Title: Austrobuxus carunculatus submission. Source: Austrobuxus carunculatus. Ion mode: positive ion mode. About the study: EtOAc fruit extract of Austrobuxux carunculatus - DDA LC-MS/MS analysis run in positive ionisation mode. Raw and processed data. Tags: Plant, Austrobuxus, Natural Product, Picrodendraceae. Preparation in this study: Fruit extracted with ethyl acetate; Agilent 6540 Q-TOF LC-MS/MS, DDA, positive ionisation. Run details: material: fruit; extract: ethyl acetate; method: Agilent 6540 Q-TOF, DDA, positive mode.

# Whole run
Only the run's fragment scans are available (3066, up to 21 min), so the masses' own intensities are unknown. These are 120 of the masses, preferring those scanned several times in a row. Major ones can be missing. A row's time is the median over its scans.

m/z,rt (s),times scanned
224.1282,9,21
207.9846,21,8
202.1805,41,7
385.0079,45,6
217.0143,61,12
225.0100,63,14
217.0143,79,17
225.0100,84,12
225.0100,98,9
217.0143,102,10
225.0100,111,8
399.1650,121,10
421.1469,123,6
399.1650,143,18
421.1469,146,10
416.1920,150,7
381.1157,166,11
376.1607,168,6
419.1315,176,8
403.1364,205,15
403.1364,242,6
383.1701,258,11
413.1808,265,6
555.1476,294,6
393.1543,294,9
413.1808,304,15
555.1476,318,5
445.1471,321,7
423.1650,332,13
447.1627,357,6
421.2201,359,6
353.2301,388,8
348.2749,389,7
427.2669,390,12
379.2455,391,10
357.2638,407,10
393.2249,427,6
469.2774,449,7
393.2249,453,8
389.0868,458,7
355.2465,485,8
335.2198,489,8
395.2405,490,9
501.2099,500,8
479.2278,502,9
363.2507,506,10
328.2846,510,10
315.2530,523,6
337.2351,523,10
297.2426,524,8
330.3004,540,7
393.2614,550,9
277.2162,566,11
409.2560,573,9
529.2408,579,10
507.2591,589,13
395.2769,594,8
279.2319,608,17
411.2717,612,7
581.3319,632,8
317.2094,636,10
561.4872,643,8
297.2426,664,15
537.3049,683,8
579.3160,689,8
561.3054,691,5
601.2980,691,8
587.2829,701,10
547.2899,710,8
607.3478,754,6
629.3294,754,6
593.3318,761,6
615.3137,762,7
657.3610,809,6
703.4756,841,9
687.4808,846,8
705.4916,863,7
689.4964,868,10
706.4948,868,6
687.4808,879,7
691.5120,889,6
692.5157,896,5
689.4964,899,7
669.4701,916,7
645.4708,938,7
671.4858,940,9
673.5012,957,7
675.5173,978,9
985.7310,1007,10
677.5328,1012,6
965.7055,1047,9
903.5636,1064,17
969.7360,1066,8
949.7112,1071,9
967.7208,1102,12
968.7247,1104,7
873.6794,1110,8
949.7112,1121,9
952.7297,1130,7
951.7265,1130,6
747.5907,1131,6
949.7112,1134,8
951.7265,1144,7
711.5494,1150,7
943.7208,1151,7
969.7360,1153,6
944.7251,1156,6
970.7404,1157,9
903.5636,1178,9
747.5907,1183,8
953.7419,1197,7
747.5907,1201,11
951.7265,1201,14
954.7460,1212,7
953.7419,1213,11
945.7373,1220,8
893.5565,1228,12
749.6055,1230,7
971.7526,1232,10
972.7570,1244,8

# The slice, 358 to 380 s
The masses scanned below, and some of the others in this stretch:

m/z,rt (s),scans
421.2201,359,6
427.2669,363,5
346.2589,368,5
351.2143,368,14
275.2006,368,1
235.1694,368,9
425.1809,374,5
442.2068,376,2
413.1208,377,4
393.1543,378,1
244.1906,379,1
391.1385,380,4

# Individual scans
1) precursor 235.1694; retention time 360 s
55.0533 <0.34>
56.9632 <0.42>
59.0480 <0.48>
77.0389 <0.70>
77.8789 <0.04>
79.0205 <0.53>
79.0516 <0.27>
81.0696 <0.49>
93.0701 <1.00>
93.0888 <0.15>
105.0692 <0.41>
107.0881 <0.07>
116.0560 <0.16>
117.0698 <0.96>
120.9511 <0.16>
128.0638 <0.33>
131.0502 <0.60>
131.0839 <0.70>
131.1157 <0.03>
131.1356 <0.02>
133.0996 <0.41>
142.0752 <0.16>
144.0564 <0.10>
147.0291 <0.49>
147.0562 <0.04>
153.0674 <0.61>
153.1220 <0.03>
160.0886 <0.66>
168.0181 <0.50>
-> Fragments: 117.0698 C9H9+, 105.0692 C8H9+, 93.0701 C7H9+, 81.0696 C6H9+, 77.0389 C6H5+, 55.0533 C4H7+. Composition C15H23O2+; not identified further. Some main peaks are unassigned, so the spectrum may be mixed.

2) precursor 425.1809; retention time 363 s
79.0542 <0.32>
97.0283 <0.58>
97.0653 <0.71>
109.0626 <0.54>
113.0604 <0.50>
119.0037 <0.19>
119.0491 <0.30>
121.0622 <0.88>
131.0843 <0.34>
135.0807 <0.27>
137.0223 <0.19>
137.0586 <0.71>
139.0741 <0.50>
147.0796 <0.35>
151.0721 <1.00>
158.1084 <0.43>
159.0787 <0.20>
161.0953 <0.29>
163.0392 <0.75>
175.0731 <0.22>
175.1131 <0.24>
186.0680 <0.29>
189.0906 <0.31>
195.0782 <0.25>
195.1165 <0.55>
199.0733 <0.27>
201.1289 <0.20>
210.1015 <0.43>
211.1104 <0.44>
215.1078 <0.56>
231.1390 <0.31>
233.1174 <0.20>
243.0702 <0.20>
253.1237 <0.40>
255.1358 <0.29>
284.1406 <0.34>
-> Fragments: 195.1165 C15H15+, 163.0392 C9H7O3+, 137.0586 C8H9O2+, 113.0604 C6H9O2+, 97.0653 C6H9O+, 97.0283 C5H5O2+. Best ion formula, uncertain: C21H29O9+.

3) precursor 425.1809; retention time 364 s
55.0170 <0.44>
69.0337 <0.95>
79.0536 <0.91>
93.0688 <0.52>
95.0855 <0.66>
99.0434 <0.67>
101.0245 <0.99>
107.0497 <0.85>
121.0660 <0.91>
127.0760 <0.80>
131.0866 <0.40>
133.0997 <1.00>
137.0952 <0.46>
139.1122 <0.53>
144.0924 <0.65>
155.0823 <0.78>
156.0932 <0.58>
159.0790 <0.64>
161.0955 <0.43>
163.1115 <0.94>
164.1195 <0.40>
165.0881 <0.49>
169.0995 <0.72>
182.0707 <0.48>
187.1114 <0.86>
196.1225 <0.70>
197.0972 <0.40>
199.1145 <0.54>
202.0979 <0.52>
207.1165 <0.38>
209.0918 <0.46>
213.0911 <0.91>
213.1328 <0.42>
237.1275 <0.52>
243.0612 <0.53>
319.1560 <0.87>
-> Assigned ions: 213.0911 C14H13O2+, 187.1114 C13H15O+, 163.1115 C11H15O+, 107.0497 C7H7O+, 79.0536 C6H7+, 69.0337 C4H5O+. Best ion formula, uncertain: C21H29O9+.

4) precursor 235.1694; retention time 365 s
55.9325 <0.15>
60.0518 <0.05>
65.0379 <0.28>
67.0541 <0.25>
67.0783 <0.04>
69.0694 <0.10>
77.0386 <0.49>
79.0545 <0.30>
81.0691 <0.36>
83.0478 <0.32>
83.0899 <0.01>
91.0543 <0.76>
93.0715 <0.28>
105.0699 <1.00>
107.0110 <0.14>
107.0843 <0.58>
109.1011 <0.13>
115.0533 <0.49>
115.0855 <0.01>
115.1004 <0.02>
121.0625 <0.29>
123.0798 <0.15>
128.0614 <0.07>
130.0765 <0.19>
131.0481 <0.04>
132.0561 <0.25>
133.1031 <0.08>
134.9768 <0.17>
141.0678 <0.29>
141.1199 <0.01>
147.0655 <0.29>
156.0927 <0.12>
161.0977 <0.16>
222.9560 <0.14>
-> Fragments: 115.0533 C9H7+, 105.0699 C8H9+, 91.0543 C7H7+, 81.0691 C6H9+, 79.0545 C6H7+, 77.0386 C6H5+. Composition C15H23O2+; not identified further.
Candidates for C15H22O2 [M+H]+, with the chance of each: 0.24 Polygodial, CC1(C)CCCC2(C)C(C=O)C(C=O)=CCC12 | 0.04 CC1CCC2C(C(=O)O)=CC3CC(C)(C)CC132 | 0.72 something else

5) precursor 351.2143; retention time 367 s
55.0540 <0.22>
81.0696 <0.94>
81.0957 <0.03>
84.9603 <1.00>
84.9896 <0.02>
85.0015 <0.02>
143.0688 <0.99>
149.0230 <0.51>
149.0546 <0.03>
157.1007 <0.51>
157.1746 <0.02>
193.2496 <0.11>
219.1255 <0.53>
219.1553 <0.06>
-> Composition C18H32NaO5+; not identified further. This ion alone may not settle the call.

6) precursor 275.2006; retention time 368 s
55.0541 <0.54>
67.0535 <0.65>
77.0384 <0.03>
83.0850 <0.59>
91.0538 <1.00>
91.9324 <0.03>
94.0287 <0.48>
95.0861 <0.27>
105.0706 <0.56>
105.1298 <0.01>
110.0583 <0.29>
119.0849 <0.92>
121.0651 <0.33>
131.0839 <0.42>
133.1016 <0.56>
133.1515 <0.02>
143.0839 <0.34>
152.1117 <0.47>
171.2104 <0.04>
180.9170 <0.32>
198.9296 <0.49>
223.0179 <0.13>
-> Composition C18H27O2+; not identified further.

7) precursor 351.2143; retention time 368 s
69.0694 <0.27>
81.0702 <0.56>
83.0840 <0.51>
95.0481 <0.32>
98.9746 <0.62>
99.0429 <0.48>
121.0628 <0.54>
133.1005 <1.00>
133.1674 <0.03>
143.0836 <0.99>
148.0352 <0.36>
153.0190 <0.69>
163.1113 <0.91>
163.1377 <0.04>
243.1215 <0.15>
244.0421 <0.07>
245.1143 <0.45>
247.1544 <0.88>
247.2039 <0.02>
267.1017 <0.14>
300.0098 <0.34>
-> Likely formula C18H32O5 ([M+Na]+, ion C18H32NaO5+). This ion alone may not settle the call.

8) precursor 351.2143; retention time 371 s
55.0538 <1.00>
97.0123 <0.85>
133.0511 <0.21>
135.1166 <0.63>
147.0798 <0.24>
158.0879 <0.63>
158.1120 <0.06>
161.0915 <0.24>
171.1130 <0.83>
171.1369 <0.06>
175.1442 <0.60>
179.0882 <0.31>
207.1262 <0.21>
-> Composition C18H32NaO5+; not identified further. This ion alone may not settle the call.

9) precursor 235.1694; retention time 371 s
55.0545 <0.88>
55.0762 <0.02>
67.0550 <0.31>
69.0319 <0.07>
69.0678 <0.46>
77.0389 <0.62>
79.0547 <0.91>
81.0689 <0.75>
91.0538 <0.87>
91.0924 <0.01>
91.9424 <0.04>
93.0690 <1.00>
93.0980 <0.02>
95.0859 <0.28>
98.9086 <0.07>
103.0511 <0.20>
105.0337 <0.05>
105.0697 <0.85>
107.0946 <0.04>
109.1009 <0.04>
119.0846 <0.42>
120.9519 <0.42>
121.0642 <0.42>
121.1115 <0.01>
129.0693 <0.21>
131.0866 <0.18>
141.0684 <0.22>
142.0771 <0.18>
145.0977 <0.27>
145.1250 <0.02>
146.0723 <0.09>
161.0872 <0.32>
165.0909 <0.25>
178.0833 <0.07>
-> Fragments: 93.0690 C7H9+, 91.0538 C7H7+, 79.0547 C6H7+, 55.0545 C4H7+. Likely formula C15H22O2 ([M+H]+, ion C15H23O2+).

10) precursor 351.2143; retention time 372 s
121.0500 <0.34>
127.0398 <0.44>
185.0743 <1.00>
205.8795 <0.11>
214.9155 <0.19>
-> Composition C18H32NaO5+; not identified further. This ion alone may not settle the call. Some main peaks are unassigned, so the spectrum may be mixed.

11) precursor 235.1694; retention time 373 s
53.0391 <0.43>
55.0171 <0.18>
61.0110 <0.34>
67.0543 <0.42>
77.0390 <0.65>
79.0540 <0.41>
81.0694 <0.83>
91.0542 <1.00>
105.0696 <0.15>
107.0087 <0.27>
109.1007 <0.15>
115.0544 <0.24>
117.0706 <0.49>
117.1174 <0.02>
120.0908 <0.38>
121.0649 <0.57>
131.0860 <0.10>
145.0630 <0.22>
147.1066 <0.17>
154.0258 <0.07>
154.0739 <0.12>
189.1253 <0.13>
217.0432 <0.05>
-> Fragment formulas: 121.0649 C8H9O+, 117.0706 C9H9+, 91.0542 C7H7+, 81.0694 C6H9+, 77.0390 C6H5+, 53.0391 C4H5+. Likely formula C15H22O2 ([M+H]+, ion C15H23O2+). Class: Prenol lipids.
Candidates for C15H22O2 [M+H]+, with the chance of each: 0.11 Polygodial, CC1(C)CCCC2(C)C(C=O)C(C=O)=CCC12 | 0.05 pentadeca-3,9,12-trien-1-yne-6,7-diol, C#CC=CCC(O)C(O)CC=CCC=CCC | 0.04 1,13-Dihydroxy-herbertene, Cc1ccc(O)c(C2(CO)CCCC2(C)C)c1 | 0.03 Cc1ccc(O)c(C2(C)CCCC2(C)CO)c1 | 0.77 something else

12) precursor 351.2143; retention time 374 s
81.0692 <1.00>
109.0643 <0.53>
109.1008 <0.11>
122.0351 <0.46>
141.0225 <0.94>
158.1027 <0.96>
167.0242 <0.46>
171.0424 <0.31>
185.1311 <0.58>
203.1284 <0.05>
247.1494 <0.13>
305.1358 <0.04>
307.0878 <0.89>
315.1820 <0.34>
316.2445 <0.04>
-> Best ion formula, uncertain: C18H32NaO5+. This ion alone may not settle the call. Some main peaks are unassigned, so the spectrum may be mixed.

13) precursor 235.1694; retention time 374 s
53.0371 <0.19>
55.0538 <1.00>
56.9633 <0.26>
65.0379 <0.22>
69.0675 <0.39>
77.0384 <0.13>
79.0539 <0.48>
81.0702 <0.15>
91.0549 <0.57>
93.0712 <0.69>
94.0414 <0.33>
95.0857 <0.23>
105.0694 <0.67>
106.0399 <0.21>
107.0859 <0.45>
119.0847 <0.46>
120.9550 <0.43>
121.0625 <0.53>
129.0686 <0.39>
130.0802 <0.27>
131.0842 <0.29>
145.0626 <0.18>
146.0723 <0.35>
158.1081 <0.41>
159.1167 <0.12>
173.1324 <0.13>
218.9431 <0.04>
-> Assigned ions: 105.0694 C8H9+, 91.0549 C7H7+, 79.0539 C6H7+, 55.0538 C4H7+. Composition C15H23O2+; not identified further.
Candidates for C15H22O2 [M+H]+, with the chance of each: 0.14 Bakkenolide A, C=C1COC(=O)C12CC1CCCC(C)C1(C)C2 | 0.86 something else

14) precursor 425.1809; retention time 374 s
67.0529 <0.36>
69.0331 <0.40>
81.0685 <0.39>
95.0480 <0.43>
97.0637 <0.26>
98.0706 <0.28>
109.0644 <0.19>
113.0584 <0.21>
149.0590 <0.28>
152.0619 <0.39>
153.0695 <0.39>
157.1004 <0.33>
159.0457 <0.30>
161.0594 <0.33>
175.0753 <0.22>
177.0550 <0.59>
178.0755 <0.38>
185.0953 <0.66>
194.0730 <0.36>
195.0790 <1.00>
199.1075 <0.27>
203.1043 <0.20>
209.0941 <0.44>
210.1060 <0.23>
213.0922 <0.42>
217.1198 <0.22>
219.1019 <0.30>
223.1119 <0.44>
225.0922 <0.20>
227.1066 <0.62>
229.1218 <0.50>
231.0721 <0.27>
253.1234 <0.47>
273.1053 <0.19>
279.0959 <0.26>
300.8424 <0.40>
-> Assigned product ions: 227.1066 C15H15O2+, 185.0953 C13H13O+, 177.0550 C10H9O3+. Best ion formula, uncertain: C21H29O9+.

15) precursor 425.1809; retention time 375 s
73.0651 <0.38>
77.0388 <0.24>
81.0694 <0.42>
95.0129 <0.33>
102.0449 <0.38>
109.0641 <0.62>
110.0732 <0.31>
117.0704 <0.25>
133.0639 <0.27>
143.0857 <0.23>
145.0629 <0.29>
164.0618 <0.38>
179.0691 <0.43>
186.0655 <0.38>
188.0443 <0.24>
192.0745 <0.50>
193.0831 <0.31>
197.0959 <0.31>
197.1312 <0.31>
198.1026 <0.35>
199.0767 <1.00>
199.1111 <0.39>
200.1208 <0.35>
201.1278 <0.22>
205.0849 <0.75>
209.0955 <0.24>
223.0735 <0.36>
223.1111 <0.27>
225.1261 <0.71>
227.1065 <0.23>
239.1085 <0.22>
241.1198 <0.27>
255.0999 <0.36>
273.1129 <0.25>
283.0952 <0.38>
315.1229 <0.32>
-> Best ion formula, uncertain: C21H29O9+. A better scan would help confirm this.

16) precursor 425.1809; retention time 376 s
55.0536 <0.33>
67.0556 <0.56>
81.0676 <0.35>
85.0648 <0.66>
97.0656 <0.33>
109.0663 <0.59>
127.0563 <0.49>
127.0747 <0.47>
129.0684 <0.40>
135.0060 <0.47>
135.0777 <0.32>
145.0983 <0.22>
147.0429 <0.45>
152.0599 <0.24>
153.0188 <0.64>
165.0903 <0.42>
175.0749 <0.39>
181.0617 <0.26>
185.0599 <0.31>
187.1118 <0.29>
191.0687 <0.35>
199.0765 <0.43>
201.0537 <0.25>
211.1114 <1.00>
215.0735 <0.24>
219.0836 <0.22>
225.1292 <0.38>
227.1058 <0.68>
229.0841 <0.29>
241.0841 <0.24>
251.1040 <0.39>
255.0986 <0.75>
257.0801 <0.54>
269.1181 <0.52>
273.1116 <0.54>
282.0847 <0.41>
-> Best ion formula, uncertain: C21H29O9+. A better scan would help confirm this.

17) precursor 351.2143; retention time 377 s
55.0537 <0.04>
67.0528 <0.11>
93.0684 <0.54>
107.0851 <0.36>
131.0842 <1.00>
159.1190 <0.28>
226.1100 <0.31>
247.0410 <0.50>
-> Best ion formula, uncertain: C18H32NaO5+. This ion alone may not settle the call.

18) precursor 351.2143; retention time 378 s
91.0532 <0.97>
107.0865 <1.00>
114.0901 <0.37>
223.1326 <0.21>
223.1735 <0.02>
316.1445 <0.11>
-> Best ion formula, uncertain: C18H32NaO5+. This ion alone may not settle the call.

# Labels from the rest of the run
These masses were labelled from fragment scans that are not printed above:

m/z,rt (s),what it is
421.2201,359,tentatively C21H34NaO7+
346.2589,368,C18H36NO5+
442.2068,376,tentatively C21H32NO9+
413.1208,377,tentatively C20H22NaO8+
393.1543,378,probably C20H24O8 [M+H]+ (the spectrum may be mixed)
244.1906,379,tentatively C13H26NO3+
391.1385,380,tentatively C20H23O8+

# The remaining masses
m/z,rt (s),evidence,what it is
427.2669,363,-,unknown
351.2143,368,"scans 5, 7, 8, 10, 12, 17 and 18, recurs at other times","probably C18H32O5 [M+Na]+ (perhaps background, or a peak's tail)"
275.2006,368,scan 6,C18H27O2+
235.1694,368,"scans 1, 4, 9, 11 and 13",probably C15H22O2 [M+H]+
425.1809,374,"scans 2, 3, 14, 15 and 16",tentatively C21H29O9+